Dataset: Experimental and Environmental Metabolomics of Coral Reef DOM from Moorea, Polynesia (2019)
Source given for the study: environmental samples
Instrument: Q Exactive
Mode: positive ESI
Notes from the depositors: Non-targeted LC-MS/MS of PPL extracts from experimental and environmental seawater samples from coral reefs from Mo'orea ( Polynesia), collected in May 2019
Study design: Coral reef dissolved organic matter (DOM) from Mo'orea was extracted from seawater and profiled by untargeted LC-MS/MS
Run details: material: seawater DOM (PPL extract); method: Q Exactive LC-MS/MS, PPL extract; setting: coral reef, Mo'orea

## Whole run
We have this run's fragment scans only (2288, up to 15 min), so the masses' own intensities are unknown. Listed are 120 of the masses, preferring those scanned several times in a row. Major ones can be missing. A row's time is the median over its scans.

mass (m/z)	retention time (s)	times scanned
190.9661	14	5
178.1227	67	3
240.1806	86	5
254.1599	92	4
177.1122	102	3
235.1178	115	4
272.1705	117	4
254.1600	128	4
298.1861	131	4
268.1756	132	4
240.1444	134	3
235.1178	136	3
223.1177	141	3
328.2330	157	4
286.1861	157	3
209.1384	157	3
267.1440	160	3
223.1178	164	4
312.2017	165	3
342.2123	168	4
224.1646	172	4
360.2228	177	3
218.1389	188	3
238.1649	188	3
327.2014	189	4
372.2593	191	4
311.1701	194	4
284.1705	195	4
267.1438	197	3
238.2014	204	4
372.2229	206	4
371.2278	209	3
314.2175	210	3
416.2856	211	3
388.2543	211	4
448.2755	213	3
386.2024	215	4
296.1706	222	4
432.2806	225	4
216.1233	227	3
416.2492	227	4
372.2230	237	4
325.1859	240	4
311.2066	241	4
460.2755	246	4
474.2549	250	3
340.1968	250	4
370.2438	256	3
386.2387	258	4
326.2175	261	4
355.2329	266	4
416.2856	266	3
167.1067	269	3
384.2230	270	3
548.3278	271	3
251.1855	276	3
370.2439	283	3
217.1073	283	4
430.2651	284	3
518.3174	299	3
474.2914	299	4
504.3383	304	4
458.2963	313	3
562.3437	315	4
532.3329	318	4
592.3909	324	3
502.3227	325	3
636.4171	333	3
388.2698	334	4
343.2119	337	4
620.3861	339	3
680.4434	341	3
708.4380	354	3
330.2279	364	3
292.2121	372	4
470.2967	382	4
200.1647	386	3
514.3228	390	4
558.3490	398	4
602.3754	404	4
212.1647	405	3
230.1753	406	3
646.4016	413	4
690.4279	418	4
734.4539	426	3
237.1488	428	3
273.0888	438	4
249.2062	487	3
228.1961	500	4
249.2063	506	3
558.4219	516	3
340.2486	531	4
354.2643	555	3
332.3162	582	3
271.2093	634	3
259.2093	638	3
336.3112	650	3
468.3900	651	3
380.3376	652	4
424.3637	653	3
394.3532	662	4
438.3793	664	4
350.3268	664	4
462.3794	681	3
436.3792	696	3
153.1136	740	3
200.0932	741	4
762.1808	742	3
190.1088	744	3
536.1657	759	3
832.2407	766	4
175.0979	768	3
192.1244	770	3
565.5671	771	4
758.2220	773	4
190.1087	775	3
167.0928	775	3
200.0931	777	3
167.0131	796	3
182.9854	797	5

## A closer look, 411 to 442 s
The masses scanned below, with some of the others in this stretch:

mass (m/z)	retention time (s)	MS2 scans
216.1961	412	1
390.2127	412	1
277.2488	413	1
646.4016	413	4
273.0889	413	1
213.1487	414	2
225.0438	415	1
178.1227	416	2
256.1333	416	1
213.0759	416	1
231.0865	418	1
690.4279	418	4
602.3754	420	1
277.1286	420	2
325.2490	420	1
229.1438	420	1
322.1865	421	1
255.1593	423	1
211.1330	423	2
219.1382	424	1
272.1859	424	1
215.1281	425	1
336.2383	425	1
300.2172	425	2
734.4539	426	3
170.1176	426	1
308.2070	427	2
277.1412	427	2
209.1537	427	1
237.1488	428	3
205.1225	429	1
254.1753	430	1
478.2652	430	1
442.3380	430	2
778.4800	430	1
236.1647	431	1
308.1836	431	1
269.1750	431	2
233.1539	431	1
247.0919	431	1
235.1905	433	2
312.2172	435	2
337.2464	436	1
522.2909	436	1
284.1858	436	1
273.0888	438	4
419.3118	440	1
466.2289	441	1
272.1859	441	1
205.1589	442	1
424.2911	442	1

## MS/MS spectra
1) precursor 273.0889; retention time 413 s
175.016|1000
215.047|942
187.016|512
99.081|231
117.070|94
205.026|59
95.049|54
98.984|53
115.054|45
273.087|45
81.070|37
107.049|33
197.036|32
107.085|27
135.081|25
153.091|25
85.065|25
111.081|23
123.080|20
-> Best ion formula, uncertain: C12H18O5P+. Estimated probability 0.78.
Assigned peaks:
  95.049 C6H7O+
  98.984 H4O4P+
  99.081 C6H11O+
  115.054 C9H7+
  117.070 C9H9+
  175.016 C6H8O4P+
  187.016 C7H8O4P+
  205.026 C7H10O5P+
  215.047 C9H12O4P+
  273.087 C12H18O5P+ precursor

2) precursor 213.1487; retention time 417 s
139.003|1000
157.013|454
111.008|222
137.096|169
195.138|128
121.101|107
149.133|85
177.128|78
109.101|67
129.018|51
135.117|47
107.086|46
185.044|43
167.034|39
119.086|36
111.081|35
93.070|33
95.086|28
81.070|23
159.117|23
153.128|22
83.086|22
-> Likely formula C12H20O3 ([M+H]+, ion C12H21O3+). Much of the strong signal is not assigned to this ion.

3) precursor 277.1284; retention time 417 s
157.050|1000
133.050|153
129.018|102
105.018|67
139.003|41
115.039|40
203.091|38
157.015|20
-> Level 2: Triethyl citrate | C12H20O7 | [M+H]+ | CCOC(=O)CC(O)(CC(=O)OCC)C(=O)OCC. (Organic acids and derivatives > Carboxylic acids and derivatives).
Assigned peaks:
  105.018 C3H5O4+
  115.039 C5H7O3+
  129.018 C5H5O4+
  133.050 C5H9O4+
  157.050 C7H9O4+
  203.091 C9H15O5+

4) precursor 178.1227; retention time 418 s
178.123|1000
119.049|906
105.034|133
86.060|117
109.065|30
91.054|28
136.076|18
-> Likely formula C11H15NO ([M+H]+, ion C11H16NO+). Estimated probability 1.00. Likely class: Benzene and substituted derivatives.
Assigned peaks:
  86.060 C4H8NO+
  105.034 C7H5O+
  119.049 C8H7O+
  178.123 C11H16NO+ precursor

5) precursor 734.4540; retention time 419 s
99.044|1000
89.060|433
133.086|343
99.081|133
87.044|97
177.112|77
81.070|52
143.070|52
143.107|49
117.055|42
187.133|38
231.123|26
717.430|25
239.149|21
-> Likely formula C33H64O16 ([M+NH4]+, ion C33H68NO16+). Estimated probability 0.97.
Assigned peaks:
  81.070 C6H9+
  87.044 C4H7O2+
  89.060 C4H9O2+
  99.044 C5H7O2+
  99.081 C6H11O+
  117.055 C5H9O3+
  133.086 C6H13O3+
  143.070 C7H11O3+
  143.107 C8H15O2+
  177.112 C8H17O4+

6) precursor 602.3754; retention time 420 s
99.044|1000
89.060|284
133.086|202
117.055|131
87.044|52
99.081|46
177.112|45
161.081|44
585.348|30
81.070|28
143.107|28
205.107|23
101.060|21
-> Likely formula C27H52O13 ([M+NH4]+, ion C27H56NO13+). Estimated probability 0.97.
Assigned peaks:
  87.044 C4H7O2+
  89.060 C4H9O2+
  99.044 C5H7O2+
  99.081 C6H11O+
  117.055 C5H9O3+
  133.086 C6H13O3+
  161.081 C7H13O4+
  177.112 C8H17O4+

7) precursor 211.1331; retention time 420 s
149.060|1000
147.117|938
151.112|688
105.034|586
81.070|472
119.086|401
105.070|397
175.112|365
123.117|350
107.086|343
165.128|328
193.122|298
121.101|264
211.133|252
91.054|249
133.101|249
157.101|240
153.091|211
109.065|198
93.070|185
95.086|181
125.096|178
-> Composition C12H19O3+; not identified further. Estimated probability 1.00.
Assigned peaks:
  81.070 C6H9+
  91.054 C7H7+
  93.070 C7H9+
  95.086 C7H11+
  105.034 C7H5O+
  105.070 C8H9+
  107.086 C8H11+
  109.065 C7H9O+
  119.086 C9H11+
  121.101 C9H13+
  123.117 C9H15+
  125.096 C8H13O+
  133.101 C10H13+
  147.117 C11H15+
  149.060 C9H9O2+
  151.112 C10H15O+
  153.091 C9H13O2+
  157.101 C12H13+
  165.128 C11H17O+
  175.112 C12H15O+
  193.122 C12H17O2+
  211.133 C12H19O3+ precursor

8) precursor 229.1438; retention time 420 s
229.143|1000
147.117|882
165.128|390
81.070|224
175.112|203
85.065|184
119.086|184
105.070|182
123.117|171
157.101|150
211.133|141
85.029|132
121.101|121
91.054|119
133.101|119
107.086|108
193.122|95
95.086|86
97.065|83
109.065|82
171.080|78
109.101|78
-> Tentative: FA 12:2;O2 (C12H20O4, [M+H]+). Belongs to fatty acid.
Assigned peaks:
  81.070 C6H9+
  85.065 C5H9O+
  91.054 C7H7+
  95.086 C7H11+
  97.065 C6H9O+
  105.070 C8H9+
  107.086 C8H11+
  109.065 C7H9O+
  109.101 C8H13+
  119.086 C9H11+
  121.101 C9H13+
  123.117 C9H15+
  133.101 C10H13+
  147.117 C11H15+
  157.101 C12H13+
  165.128 C11H17O+
  175.112 C12H15O+
  193.122 C12H17O2+
  229.143 C12H21O4+ precursor

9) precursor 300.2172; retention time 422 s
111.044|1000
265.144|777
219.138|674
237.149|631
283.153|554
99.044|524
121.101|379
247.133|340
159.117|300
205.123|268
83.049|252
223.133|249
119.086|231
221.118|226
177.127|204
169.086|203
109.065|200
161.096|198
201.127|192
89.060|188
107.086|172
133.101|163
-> Likely formula C16H26O4 ([M+NH4]+, ion C16H30NO4+). Estimated probability 0.84.
Assigned peaks:
  83.049 C5H7O+
  99.044 C5H7O2+
  107.086 C8H11+
  109.065 C7H9O+
  111.044 C6H7O2+
  119.086 C9H11+
  121.101 C9H13+
  133.101 C10H13+
  159.117 C12H15+
  161.096 C11H13O+
  169.086 C9H13O3+
  201.127 C14H17O+
  205.123 C13H17O2+
  219.138 C14H19O2+
  223.133 C13H19O3+
  237.149 C14H21O3+

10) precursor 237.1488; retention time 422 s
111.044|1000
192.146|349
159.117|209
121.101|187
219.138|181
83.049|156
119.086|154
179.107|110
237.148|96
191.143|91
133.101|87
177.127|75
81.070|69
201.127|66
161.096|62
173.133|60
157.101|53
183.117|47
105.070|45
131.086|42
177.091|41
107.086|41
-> Composition C14H21O3+; not identified further. May be an in-source fragment. Estimated probability 1.00.
Assigned peaks:
  81.070 C6H9+
  83.049 C5H7O+
  105.070 C8H9+
  107.086 C8H11+
  111.044 C6H7O2+
  119.086 C9H11+
  121.101 C9H13+
  131.086 C10H11+
  133.101 C10H13+
  157.101 C12H13+
  159.117 C12H15+
  161.096 C11H13O+
  173.133 C13H17+
  177.091 C11H13O2+
  177.127 C12H17O+
  179.107 C11H15O2+
  183.117 C14H15+
  191.143 C13H19O+
  201.127 C14H17O+
  219.138 C14H19O2+
  237.148 C14H21O3+ precursor

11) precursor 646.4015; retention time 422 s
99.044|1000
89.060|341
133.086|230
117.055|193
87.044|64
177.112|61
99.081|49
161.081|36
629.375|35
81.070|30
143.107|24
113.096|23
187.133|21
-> Likely formula C29H56O14 ([M+NH4]+, ion C29H60NO14+). Estimated probability 0.99. Likely class: Carboxylic acids and derivatives.
Structure candidates for C29H56O14 [M+NH4]+, most likely first:
  C#CCOCCOCCOCCOCCOCCOCCOCCOCCOCCOCCOCCOCCOCCO 0.21
  not listed 0.79
Assigned peaks:
  87.044 C4H7O2+
  89.060 C4H9O2+
  99.044 C5H7O2+
  99.081 C6H11O+
  117.055 C5H9O3+
  133.086 C6H13O3+
  177.112 C8H17O4+

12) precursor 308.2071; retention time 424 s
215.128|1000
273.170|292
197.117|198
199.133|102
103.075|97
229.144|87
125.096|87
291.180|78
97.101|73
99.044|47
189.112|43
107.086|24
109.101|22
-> Likely formula C14H26O6 ([M+NH4]+, ion C14H30NO6+). Estimated probability 1.00. Likely class: Hydroxy acids and derivatives.
Structure candidates for C14H26O6 [M+NH4]+, most likely first:
  COCCOCCOC(=O)CCCCCCCC(=O)O (in silico) 0.13
  not listed 0.87
Assigned peaks:
  97.101 C7H13+
  99.044 C5H7O2+
  103.075 C5H11O2+
  125.096 C8H13O+
  189.112 C9H17O4+
  197.117 C11H17O3+
  199.133 C11H19O3+
  215.128 C11H19O4+
  229.144 C12H21O4+
  273.170 C14H25O5+
  291.180 C14H27O6+

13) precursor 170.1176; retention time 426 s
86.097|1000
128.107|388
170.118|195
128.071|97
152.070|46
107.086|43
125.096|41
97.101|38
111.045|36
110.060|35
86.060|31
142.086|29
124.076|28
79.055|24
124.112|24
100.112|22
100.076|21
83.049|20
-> Composition C9H16NO2+; not identified further. May be an in-source fragment. Estimated probability 0.99.
Assigned peaks:
  86.097 C5H12N+
  107.086 C8H11+
  125.096 C8H13O+
  128.071 C6H10NO2+
  128.107 C7H14NO+
  170.118 C9H16NO2+ precursor

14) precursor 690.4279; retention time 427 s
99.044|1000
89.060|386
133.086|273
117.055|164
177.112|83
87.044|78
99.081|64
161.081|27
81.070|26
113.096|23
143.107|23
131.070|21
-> Likely formula C31H60O15 ([M+NH4]+, ion C31H64NO15+). Estimated probability 0.99. Likely class: Organooxygen compounds.
Structure candidates for C31H60O15 [M+NH4]+, most likely first:
  C#CCOCCOCCOCCOCCOCCOCCOCCOCCOCCOCCOCCOCCOCCOCCO 0.19
  C=CC(=O)OCCOCCOCCOCCOCCOCCOCCOCCOCCOCCOCCOCCOCCOCC 0.06
  not listed 0.75
Assigned peaks:
  87.044 C4H7O2+
  89.060 C4H9O2+
  99.044 C5H7O2+
  99.081 C6H11O+
  117.055 C5H9O3+
  133.086 C6H13O3+
  177.112 C8H17O4+

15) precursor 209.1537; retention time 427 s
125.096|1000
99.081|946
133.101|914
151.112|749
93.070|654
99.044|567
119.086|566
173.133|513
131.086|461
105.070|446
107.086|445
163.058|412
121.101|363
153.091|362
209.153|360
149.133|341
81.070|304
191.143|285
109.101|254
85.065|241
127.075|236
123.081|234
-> Composition C13H21O2+; not identified further. Estimated probability 1.00.
Assigned peaks:
  81.070 C6H9+
  85.065 C5H9O+
  93.070 C7H9+
  99.044 C5H7O2+
  99.081 C6H11O+
  105.070 C8H9+
  107.086 C8H11+
  109.101 C8H13+
  119.086 C9H11+
  121.101 C9H13+
  123.081 C8H11O+
  125.096 C8H13O+
  127.075 C7H11O2+
  131.086 C10H11+
  133.101 C10H13+
  149.133 C11H17+
  151.112 C10H15O+
  153.091 C9H13O2+
  173.133 C13H17+
  191.143 C13H19O+
  209.153 C13H21O2+ precursor

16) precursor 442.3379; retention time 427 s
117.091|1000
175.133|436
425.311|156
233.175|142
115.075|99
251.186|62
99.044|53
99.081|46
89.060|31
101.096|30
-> Likely PPG (7), CC(O)COC(C)COC(C)COC(C)COC(C)COC(C)COC(C)CO (C21H44O8, [M+NH4]+). Estimated probability 0.76. Likely class: Organooxygen compounds.
Structure candidates for C21H44O8 [M+NH4]+, most likely first:
  PPG (7), CC(O)COC(C)COC(C)COC(C)COC(C)COC(C)COC(C)CO 0.76
  CC(O)COCC(C)OCC(C)OCC(C)OCC(C)OCC(C)OCC(C)O 0.04
  not listed 0.20
Assigned peaks:
  99.044 C5H7O2+
  99.081 C6H11O+
  115.075 C6H11O2+
  117.091 C6H13O2+
  175.133 C9H19O3+
  233.175 C12H25O4+
  251.186 C12H27O5+
  425.311 C21H45O8+

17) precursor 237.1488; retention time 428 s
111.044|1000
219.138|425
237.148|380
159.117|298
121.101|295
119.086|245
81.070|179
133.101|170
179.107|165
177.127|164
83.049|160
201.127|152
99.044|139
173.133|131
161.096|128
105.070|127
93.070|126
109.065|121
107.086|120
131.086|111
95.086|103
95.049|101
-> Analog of 7-methylidene-10-oxo-4-propan-2-ylundec-5-enoic acid (C=C(C=CC(CCC(=O)O)C(C)C)CCC(C)=O); mass difference -16.0313, -CH4. That gives C14H20O3 ([M+H]+). The formula is firmer than the structure.
Assigned peaks:
  81.070 C6H9+
  93.070 C7H9+
  95.049 C6H7O+
  95.086 C7H11+
  99.044 C5H7O2+
  105.070 C8H9+
  107.086 C8H11+
  109.065 C7H9O+
  111.044 C6H7O2+
  119.086 C9H11+
  121.101 C9H13+
  131.086 C10H11+
  133.101 C10H13+
  159.117 C12H15+
  161.096 C11H13O+
  173.133 C13H17+
  177.127 C12H17O+
  179.107 C11H15O2+
  201.127 C14H17O+
  219.138 C14H19O2+
  237.148 C14H21O3+ precursor

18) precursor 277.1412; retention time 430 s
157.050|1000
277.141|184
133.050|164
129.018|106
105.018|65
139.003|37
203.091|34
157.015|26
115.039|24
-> Likely formula C14H22O4 ([M+Na]+, ion C14H22NaO4+). A better scan would help confirm this. Estimated probability 0.70.
Assigned peaks:
  105.018 C3H5O4+
  129.018 C5H5O4+
  133.050 C5H9O4+
  157.050 C7H9O4+
  277.141 C14H22NaO4+ precursor

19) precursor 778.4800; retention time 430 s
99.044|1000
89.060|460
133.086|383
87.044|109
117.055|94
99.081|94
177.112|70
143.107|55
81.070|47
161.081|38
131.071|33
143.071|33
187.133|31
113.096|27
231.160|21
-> Likely formula C35H68O17 ([M+NH4]+, ion C35H72NO17+). Estimated probability 0.99.
Structure candidates for C35H68O17 [M+NH4]+, most likely first:
  C#CCOCCOCCOCCOCCOCCOCCOCCOCCOCCOCCOCCOCCOCCOCCOCCOCCO 0.16
  not listed 0.84
Assigned peaks:
  81.070 C6H9+
  87.044 C4H7O2+
  89.060 C4H9O2+
  99.044 C5H7O2+
  99.081 C6H11O+
  117.055 C5H9O3+
  133.086 C6H13O3+
  143.107 C8H15O2+
  177.112 C8H17O4+

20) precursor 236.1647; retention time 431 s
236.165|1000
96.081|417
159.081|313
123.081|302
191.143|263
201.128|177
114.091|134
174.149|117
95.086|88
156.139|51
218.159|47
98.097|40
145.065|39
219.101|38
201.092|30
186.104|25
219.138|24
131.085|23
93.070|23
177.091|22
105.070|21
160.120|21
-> Composition C14H22NO2+; not identified further. Estimated probability 0.99.
Assigned peaks:
  93.070 C7H9+
  95.086 C7H11+
  96.081 C6H10N+
  98.097 C6H12N+
  105.070 C8H9+
  114.091 C6H12NO+
  123.081 C8H11O+
  131.085 C10H11+
  156.139 C9H18NO+
  159.081 C11H11O+
  177.091 C11H13O2+
  191.143 C13H19O+
  201.128 C14H17O+
  219.138 C14H19O2+
  236.165 C14H22NO2+ precursor

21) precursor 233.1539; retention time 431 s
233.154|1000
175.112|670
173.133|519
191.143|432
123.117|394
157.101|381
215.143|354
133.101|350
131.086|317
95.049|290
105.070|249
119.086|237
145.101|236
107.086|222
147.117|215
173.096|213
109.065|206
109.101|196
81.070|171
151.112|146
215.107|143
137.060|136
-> Composition C15H21O2+; not identified further. Estimated probability 1.00.
Assigned peaks:
  81.070 C6H9+
  95.049 C6H7O+
  105.070 C8H9+
  107.086 C8H11+
  109.065 C7H9O+
  109.101 C8H13+
  119.086 C9H11+
  123.117 C9H15+
  131.086 C10H11+
  133.101 C10H13+
  137.060 C8H9O2+
  145.101 C11H13+
  147.117 C11H15+
  151.112 C10H15O+
  157.101 C12H13+
  173.096 C12H13O+
  173.133 C13H17+
  175.112 C12H15O+
  191.143 C13H19O+
  215.143 C15H19O+
  233.154 C15H21O2+ precursor

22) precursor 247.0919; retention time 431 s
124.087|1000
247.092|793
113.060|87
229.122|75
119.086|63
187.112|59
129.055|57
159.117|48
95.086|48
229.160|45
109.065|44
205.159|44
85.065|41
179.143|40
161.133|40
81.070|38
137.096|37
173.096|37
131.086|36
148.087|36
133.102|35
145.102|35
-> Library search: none. No confident formula. By mass alone: 129.055 C6H9O3+, 124.087 C6H10N3+, 119.086 C9H11+, 113.060 C6H9O2+.

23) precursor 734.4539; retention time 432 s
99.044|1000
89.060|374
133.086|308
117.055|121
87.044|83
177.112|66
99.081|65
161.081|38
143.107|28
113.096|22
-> Likely formula C33H64O16 ([M+NH4]+, ion C33H68NO16+). Estimated probability 0.96.
Assigned peaks:
  87.044 C4H7O2+
  89.060 C4H9O2+
  99.044 C5H7O2+
  99.081 C6H11O+
  117.055 C5H9O3+
  133.086 C6H13O3+
  177.112 C8H17O4+

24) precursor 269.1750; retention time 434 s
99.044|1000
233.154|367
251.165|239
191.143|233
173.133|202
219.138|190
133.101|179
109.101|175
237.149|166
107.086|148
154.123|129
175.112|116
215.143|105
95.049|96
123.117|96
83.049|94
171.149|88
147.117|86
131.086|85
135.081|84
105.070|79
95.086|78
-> Composition C15H25O4+; not identified further. Estimated probability 1.00.
Assigned peaks:
  83.049 C5H7O+
  95.049 C6H7O+
  95.086 C7H11+
  99.044 C5H7O2+
  105.070 C8H9+
  107.086 C8H11+
  109.101 C8H13+
  123.117 C9H15+
  131.086 C10H11+
  133.101 C10H13+
  135.081 C9H11O+
  147.117 C11H15+
  173.133 C13H17+
  175.112 C12H15O+
  191.143 C13H19O+
  215.143 C15H19O+
  219.138 C14H19O2+
  233.154 C15H21O2+
  237.149 C14H21O3+
  251.165 C15H23O3+

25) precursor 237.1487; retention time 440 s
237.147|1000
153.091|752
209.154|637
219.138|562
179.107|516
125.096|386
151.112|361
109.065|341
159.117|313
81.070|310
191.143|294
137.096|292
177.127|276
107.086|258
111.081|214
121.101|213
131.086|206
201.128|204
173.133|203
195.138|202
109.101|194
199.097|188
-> Level 3: related to the [M+H-2H2O]+ ion of Dihydroartemisinin, CC1CCC2C(C)C(O)OC3OC4(C)CCC1C32OO4, with -C (-12.0000 Da). Ion formula C14H21O3+. The formula is firmer than the structure.
Assigned peaks:
  81.070 C6H9+
  107.086 C8H11+
  109.065 C7H9O+
  109.101 C8H13+
  111.081 C7H11O+
  121.101 C9H13+
  131.086 C10H11+
  137.096 C9H13O+
  151.112 C10H15O+
  159.117 C12H15+
  173.133 C13H17+
  177.127 C12H17O+
  179.107 C11H15O2+
  191.143 C13H19O+
  201.128 C14H17O+
  209.154 C13H21O2+
  219.138 C14H19O2+
  237.147 C14H21O3+ precursor

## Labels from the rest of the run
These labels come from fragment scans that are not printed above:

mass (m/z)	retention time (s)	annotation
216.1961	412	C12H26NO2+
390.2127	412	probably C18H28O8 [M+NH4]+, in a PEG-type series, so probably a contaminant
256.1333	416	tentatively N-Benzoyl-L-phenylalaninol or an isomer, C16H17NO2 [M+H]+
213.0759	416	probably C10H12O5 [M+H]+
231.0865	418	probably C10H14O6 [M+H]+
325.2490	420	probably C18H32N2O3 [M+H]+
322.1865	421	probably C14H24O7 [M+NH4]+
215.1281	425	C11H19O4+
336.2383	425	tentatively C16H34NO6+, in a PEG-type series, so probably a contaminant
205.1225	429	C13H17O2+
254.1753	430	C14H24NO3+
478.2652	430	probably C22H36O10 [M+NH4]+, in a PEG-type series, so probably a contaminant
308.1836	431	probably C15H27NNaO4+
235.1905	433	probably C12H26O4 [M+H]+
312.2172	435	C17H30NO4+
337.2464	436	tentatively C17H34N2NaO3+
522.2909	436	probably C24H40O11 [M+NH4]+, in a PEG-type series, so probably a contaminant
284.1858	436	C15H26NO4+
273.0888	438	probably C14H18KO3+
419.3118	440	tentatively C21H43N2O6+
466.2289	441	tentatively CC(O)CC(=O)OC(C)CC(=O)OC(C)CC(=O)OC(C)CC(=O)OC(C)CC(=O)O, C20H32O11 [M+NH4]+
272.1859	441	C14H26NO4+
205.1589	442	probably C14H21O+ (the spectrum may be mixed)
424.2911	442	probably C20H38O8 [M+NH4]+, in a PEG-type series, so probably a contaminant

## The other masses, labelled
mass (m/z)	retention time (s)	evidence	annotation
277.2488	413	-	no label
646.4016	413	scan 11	probably C29H56O14 [M+NH4]+, in a PEG-type series, so probably a contaminant
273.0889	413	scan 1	tentatively C12H18O5P+
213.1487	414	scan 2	probably C12H20O3 [M+H]+ (the spectrum may be mixed)
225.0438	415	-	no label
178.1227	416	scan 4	probably C11H15NO [M+H]+
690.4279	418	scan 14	probably C31H60O15 [M+NH4]+, in a PEG-type series, so probably a contaminant
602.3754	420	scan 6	probably C27H52O13 [M+NH4]+, in a PEG-type series, so probably a contaminant
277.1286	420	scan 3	putatively Triethyl citrate, C12H20O7 [M+H]+, usually a lab contaminant
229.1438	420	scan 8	tentatively FA 12:2;O2 or an isomer, C12H20O4 [M+H]+
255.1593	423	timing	probably [M+H]+ of the molecule that gives 277.1412 (C14H22O4)
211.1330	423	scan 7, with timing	probably [M+H-H2O]+ of the molecule that gives 229.1438 (tentatively FA 12:2;O2 or an isomer)
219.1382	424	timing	probably [M+H-H2O]+ of the molecule that gives 237.1488 (C14H20O3)
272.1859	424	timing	probably [M+NH4]+ of the molecule that gives 277.1412 (C14H22O4)
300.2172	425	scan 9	probably C16H26O4 [M+NH4]+
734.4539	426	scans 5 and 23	probably C33H64O16 [M+NH4]+, in a PEG-type series, so probably a contaminant
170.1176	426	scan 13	C9H16NO2+
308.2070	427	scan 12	probably C14H26O6 [M+NH4]+
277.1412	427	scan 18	probably C14H22O4 [M+Na]+
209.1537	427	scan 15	C13H21O2+
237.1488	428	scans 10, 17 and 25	probably C14H20O3 [M+H]+
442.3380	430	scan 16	likely PPG (7), C21H44O8 [M+NH4]+, usually a lab contaminant
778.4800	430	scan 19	probably C35H68O17 [M+NH4]+, in a PEG-type series, so probably a contaminant
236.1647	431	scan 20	C14H22NO2+
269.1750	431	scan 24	C15H25O4+
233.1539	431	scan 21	C15H21O2+
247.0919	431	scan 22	no label

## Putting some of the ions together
- At 420 s, 2 masses probably come from one molecule, tentatively FA 12:2;O2 or an isomer (C12H20O4): 229.1438 [M+H]+ and 211.1330 [M+H-H2O]+.
- At 427 s, 3 masses probably come from one molecule, C14H22O4: 277.1412 [M+Na]+, 255.1593 [M+H]+ and 272.1859 [M+NH4]+.
- At 428 s, 2 masses probably come from one molecule, C14H20O3: 237.1488 [M+H]+ and 219.1382 [M+H-H2O]+.